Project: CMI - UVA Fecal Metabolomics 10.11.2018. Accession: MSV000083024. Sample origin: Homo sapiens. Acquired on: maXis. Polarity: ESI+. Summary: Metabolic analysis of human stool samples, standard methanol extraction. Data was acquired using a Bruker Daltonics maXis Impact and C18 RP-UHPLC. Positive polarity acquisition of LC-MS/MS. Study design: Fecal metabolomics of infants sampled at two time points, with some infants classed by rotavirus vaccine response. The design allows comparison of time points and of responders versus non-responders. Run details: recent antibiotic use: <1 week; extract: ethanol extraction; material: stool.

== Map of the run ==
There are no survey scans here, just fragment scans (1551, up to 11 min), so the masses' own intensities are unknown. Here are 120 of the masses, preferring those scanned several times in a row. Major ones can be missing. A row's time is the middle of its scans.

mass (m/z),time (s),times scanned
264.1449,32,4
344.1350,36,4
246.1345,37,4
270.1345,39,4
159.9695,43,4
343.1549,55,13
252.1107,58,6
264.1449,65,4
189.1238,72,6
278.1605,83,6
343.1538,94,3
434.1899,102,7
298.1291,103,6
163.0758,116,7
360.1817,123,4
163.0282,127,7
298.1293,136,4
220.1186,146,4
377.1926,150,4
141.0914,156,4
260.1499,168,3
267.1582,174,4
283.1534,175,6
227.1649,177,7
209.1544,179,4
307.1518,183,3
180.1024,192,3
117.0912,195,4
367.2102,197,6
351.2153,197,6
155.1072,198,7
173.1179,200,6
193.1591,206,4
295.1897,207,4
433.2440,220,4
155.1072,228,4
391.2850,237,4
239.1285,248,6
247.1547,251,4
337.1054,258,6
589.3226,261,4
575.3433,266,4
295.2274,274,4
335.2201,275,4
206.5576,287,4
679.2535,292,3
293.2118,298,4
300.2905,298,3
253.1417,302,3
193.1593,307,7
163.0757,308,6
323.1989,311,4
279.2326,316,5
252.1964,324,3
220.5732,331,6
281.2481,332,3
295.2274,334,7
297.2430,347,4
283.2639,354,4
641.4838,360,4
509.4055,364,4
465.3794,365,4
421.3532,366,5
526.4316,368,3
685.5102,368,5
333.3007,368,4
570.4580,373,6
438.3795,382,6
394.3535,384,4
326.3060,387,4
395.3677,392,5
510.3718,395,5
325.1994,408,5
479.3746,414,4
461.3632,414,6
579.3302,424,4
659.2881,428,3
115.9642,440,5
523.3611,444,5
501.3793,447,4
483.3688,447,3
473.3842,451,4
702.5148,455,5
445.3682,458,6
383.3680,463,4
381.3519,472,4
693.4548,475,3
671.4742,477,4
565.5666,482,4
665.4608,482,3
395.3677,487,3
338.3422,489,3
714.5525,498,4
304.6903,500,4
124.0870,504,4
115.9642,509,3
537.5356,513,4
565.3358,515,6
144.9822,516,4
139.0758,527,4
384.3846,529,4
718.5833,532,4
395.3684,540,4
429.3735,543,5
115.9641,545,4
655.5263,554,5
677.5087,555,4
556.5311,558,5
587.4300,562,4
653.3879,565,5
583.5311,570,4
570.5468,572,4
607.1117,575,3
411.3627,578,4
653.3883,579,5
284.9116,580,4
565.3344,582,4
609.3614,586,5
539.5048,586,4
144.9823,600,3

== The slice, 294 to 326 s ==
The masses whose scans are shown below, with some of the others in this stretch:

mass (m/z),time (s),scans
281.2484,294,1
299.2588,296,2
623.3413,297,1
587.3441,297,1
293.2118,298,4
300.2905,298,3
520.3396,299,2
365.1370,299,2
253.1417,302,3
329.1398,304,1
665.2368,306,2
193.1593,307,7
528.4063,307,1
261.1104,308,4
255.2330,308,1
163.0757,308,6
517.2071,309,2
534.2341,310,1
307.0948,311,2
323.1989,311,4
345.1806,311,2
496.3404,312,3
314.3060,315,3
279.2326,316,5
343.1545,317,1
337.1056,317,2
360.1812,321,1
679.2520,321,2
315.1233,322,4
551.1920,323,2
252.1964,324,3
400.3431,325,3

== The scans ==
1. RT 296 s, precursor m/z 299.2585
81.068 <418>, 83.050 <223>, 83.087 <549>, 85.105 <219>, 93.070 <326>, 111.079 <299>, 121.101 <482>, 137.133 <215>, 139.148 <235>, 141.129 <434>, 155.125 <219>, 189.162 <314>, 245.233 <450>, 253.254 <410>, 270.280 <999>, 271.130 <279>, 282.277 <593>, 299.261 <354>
Losses from the precursor: CH2O2 to 253.254. Fragment formulas: 141.129 C9H17O+, 139.148 C10H19+, 137.133 C10H17+, 121.101 C9H13+, 93.070 C7H9+, 83.050 C5H7O+. Tentative composition C18H35O3+. Much of the strong signal is not assigned to this ion.

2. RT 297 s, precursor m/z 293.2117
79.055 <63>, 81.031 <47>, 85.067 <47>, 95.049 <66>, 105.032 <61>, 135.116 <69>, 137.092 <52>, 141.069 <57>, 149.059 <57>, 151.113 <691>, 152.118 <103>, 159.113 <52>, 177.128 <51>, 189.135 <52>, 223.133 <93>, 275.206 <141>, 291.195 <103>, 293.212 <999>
Tentative composition C18H29O3+.

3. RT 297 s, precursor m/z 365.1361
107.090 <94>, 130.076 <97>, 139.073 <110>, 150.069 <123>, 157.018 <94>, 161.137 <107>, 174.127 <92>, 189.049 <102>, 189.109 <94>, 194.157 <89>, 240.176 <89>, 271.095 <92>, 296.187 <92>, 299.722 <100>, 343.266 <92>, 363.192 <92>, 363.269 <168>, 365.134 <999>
Assigned ions: 271.095 C14H16NaO4+, 139.073 C6H12NaO2+. Tentative composition C20H22NaO5+.

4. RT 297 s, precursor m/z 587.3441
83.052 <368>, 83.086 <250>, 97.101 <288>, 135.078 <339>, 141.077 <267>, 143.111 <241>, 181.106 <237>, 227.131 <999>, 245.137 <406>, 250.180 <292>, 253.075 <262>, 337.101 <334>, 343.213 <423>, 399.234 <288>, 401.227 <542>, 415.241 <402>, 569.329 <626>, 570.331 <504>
Tentative composition C30H51O11+. A better scan would help confirm this. Much of the strong signal is not assigned to this ion.

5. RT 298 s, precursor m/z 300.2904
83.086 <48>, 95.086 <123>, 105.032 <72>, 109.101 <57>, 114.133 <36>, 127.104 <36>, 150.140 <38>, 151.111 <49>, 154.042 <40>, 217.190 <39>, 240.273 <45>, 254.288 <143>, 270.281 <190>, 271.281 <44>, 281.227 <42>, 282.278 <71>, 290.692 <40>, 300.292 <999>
Assigned product ions: 151.111 C10H15O+, 109.101 C8H13+, 95.086 C7H11+, 83.086 C6H11+. Tentative composition C18H38NO2+.

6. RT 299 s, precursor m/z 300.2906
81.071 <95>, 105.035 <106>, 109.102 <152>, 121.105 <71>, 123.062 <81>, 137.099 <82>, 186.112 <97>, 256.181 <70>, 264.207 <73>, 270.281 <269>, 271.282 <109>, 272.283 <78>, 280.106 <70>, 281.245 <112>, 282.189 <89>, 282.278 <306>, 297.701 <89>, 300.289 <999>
Losses from the precursor: CH2O to 270.281. Composition C18H38NO2+; not identified further.

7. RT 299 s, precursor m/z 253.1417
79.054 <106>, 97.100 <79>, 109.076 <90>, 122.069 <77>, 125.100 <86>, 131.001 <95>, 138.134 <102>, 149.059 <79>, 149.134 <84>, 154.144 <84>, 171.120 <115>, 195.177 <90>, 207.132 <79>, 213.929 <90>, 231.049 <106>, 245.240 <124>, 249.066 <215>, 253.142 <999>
Tentative composition C12H22NaO4+. A better scan would help confirm this.

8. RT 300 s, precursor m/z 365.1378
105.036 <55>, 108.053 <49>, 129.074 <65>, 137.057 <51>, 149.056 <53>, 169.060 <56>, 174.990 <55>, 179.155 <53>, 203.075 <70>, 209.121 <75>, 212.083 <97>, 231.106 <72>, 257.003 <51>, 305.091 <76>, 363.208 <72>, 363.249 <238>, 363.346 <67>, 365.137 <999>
Tentative composition C20H22NaO5+. A better scan would help confirm this.

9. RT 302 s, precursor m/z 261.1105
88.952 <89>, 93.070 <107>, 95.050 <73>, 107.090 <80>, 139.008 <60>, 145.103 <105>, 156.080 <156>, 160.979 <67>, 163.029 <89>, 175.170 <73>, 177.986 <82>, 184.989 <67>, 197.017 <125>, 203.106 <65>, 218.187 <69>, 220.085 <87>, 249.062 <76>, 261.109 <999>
Tentative composition C13H18NaO4+. A better scan would help confirm this.

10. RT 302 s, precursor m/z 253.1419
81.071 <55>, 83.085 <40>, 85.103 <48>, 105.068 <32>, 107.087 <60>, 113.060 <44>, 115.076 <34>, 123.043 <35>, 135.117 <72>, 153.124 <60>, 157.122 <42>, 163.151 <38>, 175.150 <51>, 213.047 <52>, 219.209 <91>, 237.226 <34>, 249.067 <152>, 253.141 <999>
Tentative composition C12H22NaO4+. A better scan would help confirm this.

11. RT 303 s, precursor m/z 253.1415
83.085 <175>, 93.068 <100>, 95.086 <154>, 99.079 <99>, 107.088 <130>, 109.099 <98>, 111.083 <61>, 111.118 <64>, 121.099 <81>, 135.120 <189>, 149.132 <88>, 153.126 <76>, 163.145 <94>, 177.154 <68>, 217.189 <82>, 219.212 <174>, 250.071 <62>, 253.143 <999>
Losses from the precursor: C5H8O4 to 121.099. Small ions: 163.145 C7H19N2O2+, 95.086 C7H11+, 83.085 C6H11+.

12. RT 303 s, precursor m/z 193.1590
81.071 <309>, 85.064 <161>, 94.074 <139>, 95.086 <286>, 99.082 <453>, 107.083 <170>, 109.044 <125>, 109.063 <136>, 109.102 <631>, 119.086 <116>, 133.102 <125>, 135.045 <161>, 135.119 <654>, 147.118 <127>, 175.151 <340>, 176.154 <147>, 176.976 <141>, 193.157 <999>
Losses from the precursor: C2H6O to 147.118. Small ions: 119.086 C9H11+, 95.086 C7H11+.

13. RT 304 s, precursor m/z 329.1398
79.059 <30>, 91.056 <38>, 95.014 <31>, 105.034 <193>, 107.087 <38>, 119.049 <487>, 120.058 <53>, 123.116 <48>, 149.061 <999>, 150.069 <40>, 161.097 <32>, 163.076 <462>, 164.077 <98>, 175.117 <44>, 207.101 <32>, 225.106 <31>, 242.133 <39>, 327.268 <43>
Tentatively 2-(2-benzoyloxyethoxy)ethyl 4-methylbenzoate, Cc1ccc(C(=O)OCCOCCOC(=O)c2ccccc2)cc1 (C19H20O5, [M+H]+). Class: Benzene and substituted derivatives.
Chance of each structure for C19H20O5 [M+H]+: 2-(2-benzoyloxyethoxy)ethyl 4-methylbenzoate, Cc1ccc(C(=O)OCCOCCOC(=O)c2ccccc2)cc1, p=0.58; other, p=0.42

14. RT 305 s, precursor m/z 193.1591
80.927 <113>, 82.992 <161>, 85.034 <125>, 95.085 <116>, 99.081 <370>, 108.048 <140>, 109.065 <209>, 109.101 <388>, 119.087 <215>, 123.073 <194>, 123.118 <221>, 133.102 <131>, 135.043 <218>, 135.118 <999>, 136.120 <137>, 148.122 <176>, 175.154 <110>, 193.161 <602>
Small ions: 135.118 C10H15+, 133.102 C10H13+, 109.101 C8H13+, 109.065 C7H9O+, 99.081 C6H11O+. Ranked ion formulas (unconfirmed): C13H21O+, score 0.48.

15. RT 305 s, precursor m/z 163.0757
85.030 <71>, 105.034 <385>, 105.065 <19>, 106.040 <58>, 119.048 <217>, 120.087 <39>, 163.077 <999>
C10H11O2+; most likely C10H10O2 as [M+H]+. No structure assigned.
Chance of each structure for C10H10O2 [M+H]+: 1-(7-methoxycyclohepta-1,3,4,6-tetraen-1-yl)ethanone, COC1=CC=C=CC=C1C(C)=O, p=0.42; Benzoylacetone, CC(=O)CC(=O)c1ccccc1, p=0.14; 2-(2-phenylethynoxy)ethanol, OCCOC#Cc1ccccc1, p=0.06; Allyl benzoate, C=CCOC(=O)c1ccccc1, p=0.06; other, p=0.32

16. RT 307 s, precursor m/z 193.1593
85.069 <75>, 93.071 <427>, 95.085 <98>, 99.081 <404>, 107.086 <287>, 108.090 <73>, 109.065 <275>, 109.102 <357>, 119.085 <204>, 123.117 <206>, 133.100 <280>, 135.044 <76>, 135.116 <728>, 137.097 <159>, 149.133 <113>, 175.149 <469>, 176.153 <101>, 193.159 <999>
Composition C13H21O+; not identified further.
Chance of each structure for C13H20O [M+H]+: beta-ionone, CC(=O)C=CC1=C(C)CCCC1(C)C, p=0.25; Ionone, CC(=O)C=CC1C(C)=CCCC1(C)C, p=0.12; 1-(2,6,6-trimethylcyclohex-3-en-1-yl)but-2-en-1-one, CC=CC(=O)C1C(C)C=CCC1(C)C, p=0.10; gamma-ionone, C=C1CCCC(C)(C)C1C=CC(C)=O, p=0.07; CC(=O)CCC1=C(C)C=CCC1(C)C, p=0.03; other, p=0.43

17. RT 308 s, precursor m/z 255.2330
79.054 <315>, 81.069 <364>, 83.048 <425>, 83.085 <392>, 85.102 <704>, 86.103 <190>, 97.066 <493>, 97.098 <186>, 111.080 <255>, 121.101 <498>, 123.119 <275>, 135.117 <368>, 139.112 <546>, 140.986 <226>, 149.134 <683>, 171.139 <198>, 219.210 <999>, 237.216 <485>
Composition C16H31O2+; not identified further.

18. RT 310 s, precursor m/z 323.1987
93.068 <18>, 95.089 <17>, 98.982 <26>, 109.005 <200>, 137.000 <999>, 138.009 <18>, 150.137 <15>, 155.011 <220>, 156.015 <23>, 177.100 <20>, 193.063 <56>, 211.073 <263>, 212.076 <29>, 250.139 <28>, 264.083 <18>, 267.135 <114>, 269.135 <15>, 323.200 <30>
Losses from the precursor: C4H8 to 267.135. Peaks explained: 267.135 C11H24O5P+, 211.073 C7H16O5P+, 193.063 C7H14O4P+, 155.011 C3H8O5P+, 137.000 C3H6O4P+, 109.005 C2H6O3P+. Likely butyl 3-dibutoxyphosphorylpropanoate, CCCCOC(=O)CCP(=O)(OCCCC)OCCCC (C15H31O5P, [M+H]+). Class: Organic phosphonic acids and derivatives.
Chance of each structure for C15H31O5P [M+H]+: butyl 3-dibutoxyphosphorylpropanoate, CCCCOC(=O)CCP(=O)(OCCCC)OCCCC, p=0.71; other, p=0.29

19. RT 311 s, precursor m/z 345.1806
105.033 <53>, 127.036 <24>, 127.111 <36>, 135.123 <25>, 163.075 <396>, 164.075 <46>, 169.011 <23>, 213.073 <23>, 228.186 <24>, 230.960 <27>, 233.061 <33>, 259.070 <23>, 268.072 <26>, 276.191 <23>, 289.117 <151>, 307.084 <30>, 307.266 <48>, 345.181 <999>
Comes out with scan 18, and together they fit one molecule, C15H31O5P, as [M+H]+ there and [M+Na]+ here. From this scan alone: Losses from the precursor: C4H8 to 289.117. C19H25N2O4+; most likely C19H24N2O4 as [M+H]+. No structure assigned. A better scan would help confirm this.

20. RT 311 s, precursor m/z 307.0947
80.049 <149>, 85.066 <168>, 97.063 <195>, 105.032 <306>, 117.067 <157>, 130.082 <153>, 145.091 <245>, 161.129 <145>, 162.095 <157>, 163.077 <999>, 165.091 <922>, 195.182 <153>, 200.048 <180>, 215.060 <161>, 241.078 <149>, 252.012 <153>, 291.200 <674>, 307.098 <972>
Small ions: 161.129 C7H17N2O2+, 80.049 C5H6N+.

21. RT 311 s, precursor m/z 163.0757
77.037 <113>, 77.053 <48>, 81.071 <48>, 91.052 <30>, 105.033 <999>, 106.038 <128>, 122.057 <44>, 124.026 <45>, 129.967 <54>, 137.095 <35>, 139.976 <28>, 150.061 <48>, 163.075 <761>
C10H11O2+; most likely C10H10O2 as [M+H]+. No structure assigned. A better scan would help confirm this.

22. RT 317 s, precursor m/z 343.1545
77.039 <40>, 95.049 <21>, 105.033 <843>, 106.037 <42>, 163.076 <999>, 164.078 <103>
[M+H]+ of C20H22O5; probably Di(propylene glycol) dibenzoate, CC(COCC(C)OC(=O)c1ccccc1)OC(=O)c1ccccc1 or a near isomer. A better scan would help confirm this.
Chance of each structure for C20H22O5 [M+H]+: Di(propylene glycol) dibenzoate, CC(COCC(C)OC(=O)c1ccccc1)OC(=O)c1ccccc1, p=0.38; 2-(2-benzoyloxypropoxy)propyl benzoate, CC(COC(=O)c1ccccc1)OCC(C)OC(=O)c1ccccc1, p=0.19; 3-(3-benzoyloxypropoxy)propyl benzoate, O=C(OCCCOCCCOC(=O)c1ccccc1)c1ccccc1, p=0.07; other, p=0.36

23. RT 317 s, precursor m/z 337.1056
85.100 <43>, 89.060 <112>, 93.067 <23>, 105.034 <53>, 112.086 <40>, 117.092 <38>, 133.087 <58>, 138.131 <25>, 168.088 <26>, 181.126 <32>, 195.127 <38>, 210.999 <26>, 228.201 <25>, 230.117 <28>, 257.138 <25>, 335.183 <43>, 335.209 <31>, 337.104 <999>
Composition C18H18NaO5+; not identified further. This ion alone may not settle the call.

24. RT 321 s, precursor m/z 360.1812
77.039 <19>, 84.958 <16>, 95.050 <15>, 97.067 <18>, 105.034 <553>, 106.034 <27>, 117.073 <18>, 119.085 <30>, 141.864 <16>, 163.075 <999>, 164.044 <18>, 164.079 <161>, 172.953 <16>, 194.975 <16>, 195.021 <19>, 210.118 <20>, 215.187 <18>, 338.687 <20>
Appears at about the same time as scan 22, and together they fit one molecule, C20H22O5, as [M+H]+ there and [M+NH4]+ here. That would make the ion C20H26NO5+.

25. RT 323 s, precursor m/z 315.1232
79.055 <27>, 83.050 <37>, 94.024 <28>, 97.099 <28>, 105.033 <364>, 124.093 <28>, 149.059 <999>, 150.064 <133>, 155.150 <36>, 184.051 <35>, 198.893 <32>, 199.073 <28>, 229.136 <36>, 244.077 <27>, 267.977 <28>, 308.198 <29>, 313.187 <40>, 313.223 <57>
Tentatively Diethylene glycol dibenzoate, O=C(OCCOCCOC(=O)c1ccccc1)c1ccccc1 (C18H18O5, [M+H]+). A better scan would help confirm this.
Chance of each structure for C18H18O5 [M+H]+: Diethylene glycol dibenzoate, O=C(OCCOCCOC(=O)c1ccccc1)c1ccccc1, p=0.68; other, p=0.32

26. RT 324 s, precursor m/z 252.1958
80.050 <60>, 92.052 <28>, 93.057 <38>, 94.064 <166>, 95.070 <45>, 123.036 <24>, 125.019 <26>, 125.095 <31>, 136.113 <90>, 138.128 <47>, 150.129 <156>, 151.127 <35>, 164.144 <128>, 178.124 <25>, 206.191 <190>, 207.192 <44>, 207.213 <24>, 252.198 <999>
Losses from the precursor: CH2O2 to 206.191. Composition C15H26NO2+; not identified further. A better scan would help confirm this.

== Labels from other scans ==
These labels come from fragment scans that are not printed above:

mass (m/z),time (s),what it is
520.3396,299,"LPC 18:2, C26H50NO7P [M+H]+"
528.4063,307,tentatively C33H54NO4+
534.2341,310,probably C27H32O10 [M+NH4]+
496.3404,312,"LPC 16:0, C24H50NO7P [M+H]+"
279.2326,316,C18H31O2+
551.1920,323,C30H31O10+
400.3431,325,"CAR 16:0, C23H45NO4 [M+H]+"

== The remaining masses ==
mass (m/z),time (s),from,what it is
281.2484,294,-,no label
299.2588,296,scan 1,tentatively C18H35O3+ (the spectrum may be mixed)
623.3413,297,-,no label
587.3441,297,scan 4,tentatively C30H51O11+ (the spectrum may be mixed)
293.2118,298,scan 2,tentatively C18H29O3+
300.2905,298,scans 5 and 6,tentatively C18H38NO2+
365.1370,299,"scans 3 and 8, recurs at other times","tentatively C20H22NaO5+ (perhaps background, or a peak's tail)"
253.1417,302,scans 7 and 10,tentatively C12H22NaO4+
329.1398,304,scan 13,"tentatively 2-(2-benzoyloxyethoxy)ethyl 4-methylbenzoate, C19H20O5 [M+H]+, usually a lab contaminant"
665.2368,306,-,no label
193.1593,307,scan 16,C13H21O+
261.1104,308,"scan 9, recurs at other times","tentatively C13H18NaO4+ (perhaps background, or a peak's tail)"
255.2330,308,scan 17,probably C16H31O2+
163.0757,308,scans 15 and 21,probably C10H10O2 [M+H]+
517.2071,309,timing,probably [M+H]+ of the molecule that gives 534.2341 (C27H32O10)
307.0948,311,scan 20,no label
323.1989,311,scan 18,"likely butyl 3-dibutoxyphosphorylpropanoate, C15H31O5P [M+H]+, usually a lab contaminant"
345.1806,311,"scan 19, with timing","probably C19H24N2O4 [M+H]+, though it may just be [M+Na]+ of the molecule that gives 323.1989 (likely butyl 3-dibutoxyphosphorylpropanoate), usually a lab contaminant"
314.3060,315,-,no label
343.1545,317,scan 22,"likely Di(propylene glycol) dibenzoate or an isomer, C20H22O5 [M+H]+, usually a lab contaminant"
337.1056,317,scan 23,probably C18H18NaO5+
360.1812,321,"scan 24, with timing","probably [M+NH4]+ of the molecule that gives 343.1545 (likely Di(propylene glycol) dibenzoate or an isomer), usually a lab contaminant"
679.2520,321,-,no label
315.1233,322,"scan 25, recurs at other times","tentatively Diethylene glycol dibenzoate, C18H18O5 [M+H]+, usually a lab contaminant (perhaps background, or a peak's tail)"
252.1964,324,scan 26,probably C15H26NO2+

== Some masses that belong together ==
- At 310 s, 2 masses probably come from one molecule, C27H32O10: 534.2341 [M+NH4]+ and 517.2071 [M+H]+.
- At 317 s, 2 masses probably come from one molecule, likely Di(propylene glycol) dibenzoate or an isomer (C20H22O5), usually a lab contaminant: 343.1545 [M+H]+ and 360.1812 [M+NH4]+.